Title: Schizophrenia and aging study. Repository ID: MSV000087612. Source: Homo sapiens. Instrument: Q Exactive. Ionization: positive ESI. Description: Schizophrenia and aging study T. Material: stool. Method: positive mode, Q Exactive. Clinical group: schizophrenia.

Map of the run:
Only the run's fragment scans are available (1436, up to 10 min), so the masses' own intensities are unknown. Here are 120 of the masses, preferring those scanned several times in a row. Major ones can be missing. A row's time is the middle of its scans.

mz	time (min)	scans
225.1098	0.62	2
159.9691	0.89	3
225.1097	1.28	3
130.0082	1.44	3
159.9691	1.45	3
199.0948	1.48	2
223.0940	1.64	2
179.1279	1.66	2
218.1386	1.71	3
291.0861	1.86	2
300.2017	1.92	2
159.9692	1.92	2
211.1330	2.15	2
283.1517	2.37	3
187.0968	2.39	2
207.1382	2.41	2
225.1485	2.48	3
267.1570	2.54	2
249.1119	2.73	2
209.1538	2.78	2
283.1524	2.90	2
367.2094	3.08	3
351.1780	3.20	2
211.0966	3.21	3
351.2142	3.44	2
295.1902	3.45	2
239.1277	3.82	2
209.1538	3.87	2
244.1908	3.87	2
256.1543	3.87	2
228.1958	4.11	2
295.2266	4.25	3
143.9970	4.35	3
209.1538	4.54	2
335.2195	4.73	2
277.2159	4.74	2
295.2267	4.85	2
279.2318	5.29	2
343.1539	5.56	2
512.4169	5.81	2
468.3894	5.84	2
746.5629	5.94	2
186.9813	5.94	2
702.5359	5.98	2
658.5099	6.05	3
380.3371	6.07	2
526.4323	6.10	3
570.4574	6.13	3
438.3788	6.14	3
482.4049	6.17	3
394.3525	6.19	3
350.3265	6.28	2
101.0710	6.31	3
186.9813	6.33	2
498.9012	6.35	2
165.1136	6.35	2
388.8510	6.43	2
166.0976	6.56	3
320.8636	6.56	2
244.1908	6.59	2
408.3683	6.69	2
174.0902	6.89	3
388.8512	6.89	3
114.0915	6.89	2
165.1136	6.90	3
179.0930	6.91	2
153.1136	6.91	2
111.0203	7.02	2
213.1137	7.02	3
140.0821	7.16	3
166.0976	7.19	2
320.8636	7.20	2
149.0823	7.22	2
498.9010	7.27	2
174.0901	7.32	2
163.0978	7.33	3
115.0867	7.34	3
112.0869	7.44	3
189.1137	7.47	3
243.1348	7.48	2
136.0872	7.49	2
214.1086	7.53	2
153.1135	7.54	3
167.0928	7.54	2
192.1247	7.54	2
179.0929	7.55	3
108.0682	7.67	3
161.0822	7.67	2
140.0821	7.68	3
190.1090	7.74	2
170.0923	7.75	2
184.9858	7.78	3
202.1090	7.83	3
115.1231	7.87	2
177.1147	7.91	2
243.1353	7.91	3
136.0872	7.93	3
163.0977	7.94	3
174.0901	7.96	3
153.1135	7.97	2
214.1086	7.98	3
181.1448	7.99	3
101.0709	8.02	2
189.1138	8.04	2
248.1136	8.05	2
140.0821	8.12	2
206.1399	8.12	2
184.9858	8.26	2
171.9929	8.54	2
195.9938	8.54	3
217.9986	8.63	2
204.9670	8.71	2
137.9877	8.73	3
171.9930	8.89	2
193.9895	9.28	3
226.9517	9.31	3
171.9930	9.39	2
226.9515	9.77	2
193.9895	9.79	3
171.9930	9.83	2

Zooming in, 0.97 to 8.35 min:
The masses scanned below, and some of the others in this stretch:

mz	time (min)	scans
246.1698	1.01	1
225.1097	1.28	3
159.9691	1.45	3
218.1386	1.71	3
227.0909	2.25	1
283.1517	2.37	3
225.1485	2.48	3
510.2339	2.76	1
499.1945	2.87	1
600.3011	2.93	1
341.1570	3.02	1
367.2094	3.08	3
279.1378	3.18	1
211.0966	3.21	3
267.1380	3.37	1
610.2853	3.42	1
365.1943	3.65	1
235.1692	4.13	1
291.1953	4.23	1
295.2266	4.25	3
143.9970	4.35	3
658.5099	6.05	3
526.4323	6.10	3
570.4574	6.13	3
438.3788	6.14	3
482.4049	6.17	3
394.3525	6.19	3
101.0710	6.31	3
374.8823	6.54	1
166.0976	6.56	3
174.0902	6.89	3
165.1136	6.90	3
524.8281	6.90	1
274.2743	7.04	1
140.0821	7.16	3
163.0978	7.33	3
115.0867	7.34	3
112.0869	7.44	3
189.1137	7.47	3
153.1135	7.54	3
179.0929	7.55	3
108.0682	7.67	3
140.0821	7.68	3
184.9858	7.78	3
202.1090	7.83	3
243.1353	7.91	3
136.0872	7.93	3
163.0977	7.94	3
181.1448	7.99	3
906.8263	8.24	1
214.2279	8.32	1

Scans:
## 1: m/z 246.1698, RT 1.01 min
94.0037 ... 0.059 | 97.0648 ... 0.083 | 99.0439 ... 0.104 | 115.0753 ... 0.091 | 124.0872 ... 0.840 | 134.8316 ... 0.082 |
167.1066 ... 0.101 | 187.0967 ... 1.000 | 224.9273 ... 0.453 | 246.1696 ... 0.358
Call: Best ion formula, uncertain: C12H24NO4+.

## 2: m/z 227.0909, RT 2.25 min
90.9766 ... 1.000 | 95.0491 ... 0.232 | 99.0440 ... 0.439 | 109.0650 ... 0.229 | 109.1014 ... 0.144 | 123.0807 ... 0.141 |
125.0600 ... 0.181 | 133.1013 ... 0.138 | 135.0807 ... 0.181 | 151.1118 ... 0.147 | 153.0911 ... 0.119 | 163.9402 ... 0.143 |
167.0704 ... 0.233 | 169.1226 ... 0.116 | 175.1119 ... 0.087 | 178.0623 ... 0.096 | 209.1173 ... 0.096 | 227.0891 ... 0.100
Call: Best ion formula, uncertain: C11H15O5+. Confidence 0.87.
Annotated peaks:
227.0891 precursor
167.0704 C9H11O3+ loss of C2H4O2
153.0911 C9H13O2+ loss of C2H2O3
135.0807 C9H11O+ loss of C2H4O4
125.0600 C7H9O2+
123.0807 C8H11O+
109.1014 C8H13+
109.0650 C7H9O+
99.0440 C5H7O2+
95.0491 C6H7O+

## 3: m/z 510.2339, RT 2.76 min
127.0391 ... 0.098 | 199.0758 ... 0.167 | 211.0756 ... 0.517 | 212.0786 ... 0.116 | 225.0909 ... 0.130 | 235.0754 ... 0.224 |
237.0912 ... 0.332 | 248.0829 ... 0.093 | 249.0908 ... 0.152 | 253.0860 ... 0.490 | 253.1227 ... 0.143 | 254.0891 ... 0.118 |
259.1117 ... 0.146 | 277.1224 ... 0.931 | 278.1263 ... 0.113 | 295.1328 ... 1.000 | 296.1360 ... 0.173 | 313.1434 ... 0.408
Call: Ion C25H36NO10+, likely [M+NH4]+ of C25H32O10; structure open. Confidence 0.98.
Annotated peaks:
313.1434 C19H21O4+
277.1224 C19H17O2+
259.1117 C19H15O+
253.1227 C17H17O2+
253.0860 C16H13O3+
249.0908 C17H13O2+
237.0912 C16H13O2+
235.0754 C16H11O2+
225.0909 C15H13O2+
211.0756 C14H11O2+
199.0758 C13H11O2+
127.0391 C6H7O3+

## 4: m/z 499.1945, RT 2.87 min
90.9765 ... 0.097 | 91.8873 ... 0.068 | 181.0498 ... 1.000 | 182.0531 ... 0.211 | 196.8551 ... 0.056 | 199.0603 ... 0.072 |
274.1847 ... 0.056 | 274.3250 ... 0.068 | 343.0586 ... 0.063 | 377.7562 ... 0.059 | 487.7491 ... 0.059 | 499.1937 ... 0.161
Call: Best ion formula, uncertain: C25H32NaO9+. This ion alone may not settle the call. Confidence 0.69.
Annotated peaks:
499.1937 precursor
199.0603 C9H11O5+
181.0498 C9H9O4+

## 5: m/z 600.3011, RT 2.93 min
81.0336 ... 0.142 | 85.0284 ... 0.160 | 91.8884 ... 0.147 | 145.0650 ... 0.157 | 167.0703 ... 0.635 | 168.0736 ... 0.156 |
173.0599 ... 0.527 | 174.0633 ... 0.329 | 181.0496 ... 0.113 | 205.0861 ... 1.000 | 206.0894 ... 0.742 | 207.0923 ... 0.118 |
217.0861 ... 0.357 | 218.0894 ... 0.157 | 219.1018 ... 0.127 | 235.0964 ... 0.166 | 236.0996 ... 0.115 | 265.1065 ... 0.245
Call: Best ion formula, uncertain: C29H46NO12+. This scan alone may not settle the call. Confidence 0.78.
Annotated peaks:
265.1065 C14H17O5+
235.0964 C13H15O4+
219.1018 C13H15O3+
217.0861 C13H13O3+
205.0861 C12H13O3+
181.0496 C9H9O4+
173.0599 C11H9O2+
167.0703 C9H11O3+
145.0650 C10H9O+
85.0284 C4H5O2+
81.0336 C5H5O+

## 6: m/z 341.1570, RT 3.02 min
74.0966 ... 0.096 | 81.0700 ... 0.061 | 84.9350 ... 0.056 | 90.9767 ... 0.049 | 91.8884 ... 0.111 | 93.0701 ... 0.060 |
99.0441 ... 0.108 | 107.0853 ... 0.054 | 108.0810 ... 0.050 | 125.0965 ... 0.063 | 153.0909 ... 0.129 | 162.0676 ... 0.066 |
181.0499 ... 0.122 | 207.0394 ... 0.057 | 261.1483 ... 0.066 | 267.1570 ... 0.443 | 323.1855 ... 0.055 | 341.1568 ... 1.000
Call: Ion C15H26NaO7+, likely [M+Na]+ of C15H26O7; structure open. This ion alone may not settle the call. Confidence 0.80.
Annotated peaks:
341.1568 precursor
267.1570 C13H24NaO4+ loss of C2H2O3
181.0499 C9H9O4+
162.0676 C10H10O2+•
153.0909 C9H13O2+
125.0965 C8H13O+
107.0853 C8H11+
99.0441 C5H7O2+
93.0701 C7H9+
81.0700 C6H9+

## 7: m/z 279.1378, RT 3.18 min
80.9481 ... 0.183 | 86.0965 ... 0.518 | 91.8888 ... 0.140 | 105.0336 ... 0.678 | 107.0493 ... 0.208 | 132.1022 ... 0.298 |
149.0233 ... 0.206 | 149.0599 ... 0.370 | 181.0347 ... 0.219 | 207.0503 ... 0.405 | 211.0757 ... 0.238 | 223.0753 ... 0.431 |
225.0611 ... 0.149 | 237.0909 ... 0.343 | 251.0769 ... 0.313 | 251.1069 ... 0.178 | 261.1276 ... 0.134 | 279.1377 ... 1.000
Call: Tentative formulas, best first: C11H23N2O4S+ 0.10. Precursor loses C2H4 to 251.1069, C3H6 to 237.0909, C4H8 to 223.0753, C5H8 to 211.0757. Fragments with one fitting formula: 132.1022 C6H14NO2+, 107.0493 C7H7O+, 86.0965 C5H12N+. Possible markers: 86.0965 (leucine or isoleucine immonium).

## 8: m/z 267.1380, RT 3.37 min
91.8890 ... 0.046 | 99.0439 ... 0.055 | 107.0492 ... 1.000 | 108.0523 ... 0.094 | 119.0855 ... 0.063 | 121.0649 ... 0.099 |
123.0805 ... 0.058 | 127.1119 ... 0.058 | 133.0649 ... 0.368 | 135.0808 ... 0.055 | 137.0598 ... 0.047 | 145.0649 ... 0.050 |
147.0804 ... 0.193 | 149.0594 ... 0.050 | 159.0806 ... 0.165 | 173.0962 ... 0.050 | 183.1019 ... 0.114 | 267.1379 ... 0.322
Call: Ion C18H19O2+, likely [M+H]+ of C18H18O2; structure open. Confidence 0.75.
Annotated peaks:
267.1379 precursor
173.0962 C12H13O+ loss of C6H6O
159.0806 C11H11O+
149.0594 C9H9O2+
147.0804 C10H11O+
145.0649 C10H9O+
137.0598 C8H9O2+
135.0808 C9H11O+
133.0649 C9H9O+
123.0805 C8H11O+
121.0649 C8H9O+
119.0855 C9H11+
107.0492 C7H7O+
99.0439 C5H7O2+
Structure candidates for C18H18O2 [M+H]+, most likely first:
4b,5,6,10b,11,12-hexahydrochrysene-2,8-diol, Oc1ccc2c(c1)CCC1c3ccc(O)cc3CCC21: 0.08
Oc1ccc2c(c1)CCC1(C2)Cc2ccc(O)cc2C1: 0.05
Oc1ccc2c(c1)CC1(CC2)Cc2ccc(O)cc2C1: 0.04
none of these: 0.83

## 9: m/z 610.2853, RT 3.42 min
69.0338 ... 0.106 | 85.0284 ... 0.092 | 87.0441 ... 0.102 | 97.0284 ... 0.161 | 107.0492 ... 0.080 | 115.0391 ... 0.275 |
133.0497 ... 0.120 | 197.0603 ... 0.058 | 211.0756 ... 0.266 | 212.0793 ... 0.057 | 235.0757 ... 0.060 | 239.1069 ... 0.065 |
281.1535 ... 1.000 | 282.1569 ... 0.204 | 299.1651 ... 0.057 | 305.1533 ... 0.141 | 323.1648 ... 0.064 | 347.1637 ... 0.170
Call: [M+NH4]+ of C30H40O12; a weak lead is Aceroside III, OCC1(O)COC(OCC2OC(OC3CCCCc4ccc(O)c(c4)Oc4ccc(cc4)CC3)C(O)C(O)C2O)C1O or something close to it. Confidence 0.52.
Annotated peaks:
323.1648 C21H23O3+
305.1533 C21H21O2+
299.1651 C19H23O3+
281.1535 C19H21O2+
239.1069 C16H15O2+
235.0757 C16H11O2+
211.0756 C14H11O2+
197.0603 C13H9O2+
133.0497 C5H9O4+
115.0391 C5H7O3+
107.0492 C7H7O+
97.0284 C5H5O2+
87.0441 C4H7O2+
85.0284 C4H5O2+
69.0338 C4H5O+
Structure candidates for C30H40O12 [M+NH4]+, most likely first:
Aceroside III, OCC1(O)COC(OCC2OC(OC3CCCCc4ccc(O)c(c4)Oc4ccc(cc4)CC3)C(O)C(O)C2O)C1O: 0.34
OCC1(O)COC(OCC2OC(OC3CCCCc4ccc(O)c(c4)Oc4cccc(c4)CC3)C(O)C(O)C2O)C1O: 0.13
none of these: 0.53

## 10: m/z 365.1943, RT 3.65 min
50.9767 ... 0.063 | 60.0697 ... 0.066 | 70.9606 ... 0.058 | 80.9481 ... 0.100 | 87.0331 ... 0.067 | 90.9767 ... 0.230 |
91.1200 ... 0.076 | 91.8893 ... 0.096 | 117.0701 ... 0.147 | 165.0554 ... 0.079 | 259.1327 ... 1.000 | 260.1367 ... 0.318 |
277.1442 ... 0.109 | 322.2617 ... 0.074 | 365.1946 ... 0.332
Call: Best ion formula, uncertain: C20H29O6+. This scan alone may not settle the call. Confidence 0.83.
Annotated peaks:
365.1946 precursor
277.1442 C16H21O4+ loss of C4H8O2
259.1327 C16H19O3+
165.0554 C9H9O3+
117.0701 C9H9+

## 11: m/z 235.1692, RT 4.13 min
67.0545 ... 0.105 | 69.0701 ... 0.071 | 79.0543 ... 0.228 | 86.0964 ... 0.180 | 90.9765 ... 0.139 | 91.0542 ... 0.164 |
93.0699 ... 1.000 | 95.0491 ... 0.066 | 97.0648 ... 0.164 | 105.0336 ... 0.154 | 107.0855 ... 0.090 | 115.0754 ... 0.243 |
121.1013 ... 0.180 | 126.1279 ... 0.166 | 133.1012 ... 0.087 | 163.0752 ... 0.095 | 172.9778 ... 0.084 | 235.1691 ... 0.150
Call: Fragments with one fitting formula: 133.1012 C10H13+, 126.1279 C8H16N+, 121.1013 C9H13+, 115.0754 C6H11O2+, 107.0855 C8H11+, 97.0648 C6H9O+, 95.0491 C6H7O+, 93.0699 C7H9+, 91.0542 C7H7+, 86.0964 C5H12N+, 79.0543 C6H7+, 69.0701 C5H9+, 67.0545 C5H7+. Possible markers: 91.0542 (benzyl or tropylium), 86.0964 (leucine or isoleucine immonium).

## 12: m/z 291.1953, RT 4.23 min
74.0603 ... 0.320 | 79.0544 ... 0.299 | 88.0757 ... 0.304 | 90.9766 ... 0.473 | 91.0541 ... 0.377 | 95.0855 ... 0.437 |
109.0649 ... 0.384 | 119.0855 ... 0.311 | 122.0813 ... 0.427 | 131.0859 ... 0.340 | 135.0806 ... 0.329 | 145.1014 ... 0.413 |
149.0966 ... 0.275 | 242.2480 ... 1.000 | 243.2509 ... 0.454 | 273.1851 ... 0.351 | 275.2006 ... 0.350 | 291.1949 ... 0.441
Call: Best ion formula, uncertain: C18H27O3+. Confidence 0.90.
Annotated peaks:
291.1949 precursor
273.1851 C18H25O2+ loss of H2O
149.0966 C10H13O+
145.1014 C11H13+
135.0806 C9H11O+
131.0859 C10H11+
119.0855 C9H11+
109.0649 C7H9O+
95.0855 C7H11+
91.0541 C7H7+
79.0544 C6H7+

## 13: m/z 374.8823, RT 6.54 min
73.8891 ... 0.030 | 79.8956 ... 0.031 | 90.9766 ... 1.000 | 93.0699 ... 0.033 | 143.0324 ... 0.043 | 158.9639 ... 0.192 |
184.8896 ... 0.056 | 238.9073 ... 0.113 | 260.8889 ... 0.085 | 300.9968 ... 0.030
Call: Reads as inorganic or metal-containing ion. Confidence 0.80.

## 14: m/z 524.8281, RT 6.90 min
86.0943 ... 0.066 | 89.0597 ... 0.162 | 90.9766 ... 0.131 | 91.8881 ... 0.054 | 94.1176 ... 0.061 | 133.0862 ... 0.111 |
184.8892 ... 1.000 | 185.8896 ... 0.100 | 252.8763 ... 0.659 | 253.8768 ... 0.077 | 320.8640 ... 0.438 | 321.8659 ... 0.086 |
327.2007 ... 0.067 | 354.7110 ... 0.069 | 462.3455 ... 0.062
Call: Reads as inorganic or metal-containing ion. This scan alone may not settle the call. Confidence 0.70.

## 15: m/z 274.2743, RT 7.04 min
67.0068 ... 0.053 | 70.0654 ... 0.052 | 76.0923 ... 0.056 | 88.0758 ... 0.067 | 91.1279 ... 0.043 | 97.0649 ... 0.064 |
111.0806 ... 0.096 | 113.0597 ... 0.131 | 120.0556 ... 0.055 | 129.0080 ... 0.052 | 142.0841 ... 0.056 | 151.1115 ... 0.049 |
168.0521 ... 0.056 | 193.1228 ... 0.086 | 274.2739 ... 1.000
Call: Best ion formula, uncertain: C16H36NO2+.

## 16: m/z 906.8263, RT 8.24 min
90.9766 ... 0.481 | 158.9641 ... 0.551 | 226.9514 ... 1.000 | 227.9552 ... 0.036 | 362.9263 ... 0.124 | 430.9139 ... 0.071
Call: Reads as salt cluster ion. This scan alone may not settle the call. Confidence 0.70.

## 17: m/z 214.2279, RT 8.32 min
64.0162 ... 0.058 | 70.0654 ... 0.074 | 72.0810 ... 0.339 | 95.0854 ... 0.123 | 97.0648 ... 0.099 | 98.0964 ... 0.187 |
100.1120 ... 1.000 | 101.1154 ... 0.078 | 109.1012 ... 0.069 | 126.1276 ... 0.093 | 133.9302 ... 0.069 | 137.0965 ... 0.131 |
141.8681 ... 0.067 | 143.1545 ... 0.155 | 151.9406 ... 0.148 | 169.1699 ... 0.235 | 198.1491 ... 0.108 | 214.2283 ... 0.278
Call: Ion C12H28N3+, likely [M+H]+ of C12H27N3; structure open. Confidence 0.89.
Annotated peaks:
214.2283 precursor
169.1699 C10H21N2+ loss of C2H7N
143.1545 C8H19N2+ loss of C4H9N
126.1276 C8H16N+ loss of C4H12N2
109.1012 C8H13+
100.1120 C6H14N+
98.0964 C6H12N+
95.0854 C7H11+
72.0810 C4H10N+
70.0654 C4H8N+

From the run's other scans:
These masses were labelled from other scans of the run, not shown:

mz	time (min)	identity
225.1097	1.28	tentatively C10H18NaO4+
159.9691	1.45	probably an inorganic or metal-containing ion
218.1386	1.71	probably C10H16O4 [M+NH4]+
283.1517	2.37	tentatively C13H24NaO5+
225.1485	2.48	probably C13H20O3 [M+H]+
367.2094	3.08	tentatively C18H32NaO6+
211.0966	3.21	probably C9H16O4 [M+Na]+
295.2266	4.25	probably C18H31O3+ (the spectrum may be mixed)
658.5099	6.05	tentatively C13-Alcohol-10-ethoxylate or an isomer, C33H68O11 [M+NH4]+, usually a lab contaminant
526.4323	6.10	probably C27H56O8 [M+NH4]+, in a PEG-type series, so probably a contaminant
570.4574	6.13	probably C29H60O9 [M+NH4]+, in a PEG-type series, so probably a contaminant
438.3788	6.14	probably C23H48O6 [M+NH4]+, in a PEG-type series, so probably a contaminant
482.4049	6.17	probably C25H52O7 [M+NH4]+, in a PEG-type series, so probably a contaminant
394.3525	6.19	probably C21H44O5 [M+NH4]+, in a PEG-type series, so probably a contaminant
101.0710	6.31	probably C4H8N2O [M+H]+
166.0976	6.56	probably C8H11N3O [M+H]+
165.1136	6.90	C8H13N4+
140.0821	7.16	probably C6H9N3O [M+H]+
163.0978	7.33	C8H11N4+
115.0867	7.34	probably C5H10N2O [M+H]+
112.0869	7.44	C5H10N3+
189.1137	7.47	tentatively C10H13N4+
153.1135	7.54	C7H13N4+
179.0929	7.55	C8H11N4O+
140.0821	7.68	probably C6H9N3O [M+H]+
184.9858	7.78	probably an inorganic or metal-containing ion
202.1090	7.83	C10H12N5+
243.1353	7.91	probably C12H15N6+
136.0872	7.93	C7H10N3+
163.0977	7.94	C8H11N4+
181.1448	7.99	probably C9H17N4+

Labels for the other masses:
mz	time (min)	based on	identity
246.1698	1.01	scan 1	tentatively C12H24NO4+
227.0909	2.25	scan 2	tentatively C11H15O5+
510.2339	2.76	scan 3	probably C25H32O10 [M+NH4]+
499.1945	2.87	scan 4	tentatively C25H32NaO9+
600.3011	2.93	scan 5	tentatively C29H46NO12+
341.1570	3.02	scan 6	probably C15H26O7 [M+Na]+
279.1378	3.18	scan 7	unlabelled
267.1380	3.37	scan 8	probably C18H18O2 [M+H]+
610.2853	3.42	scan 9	tentatively Aceroside III or an isomer, C30H40O12 [M+NH4]+
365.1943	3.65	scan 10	tentatively C20H29O6+
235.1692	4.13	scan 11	unlabelled
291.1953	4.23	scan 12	tentatively C18H27O3+
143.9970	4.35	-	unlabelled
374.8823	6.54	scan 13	probably an inorganic or metal-containing ion
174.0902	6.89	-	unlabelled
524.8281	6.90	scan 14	probably an inorganic or metal-containing ion
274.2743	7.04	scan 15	tentatively C16H36NO2+
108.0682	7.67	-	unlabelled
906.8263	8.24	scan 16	probably a salt cluster ion
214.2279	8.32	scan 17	probably C12H27N3 [M+H]+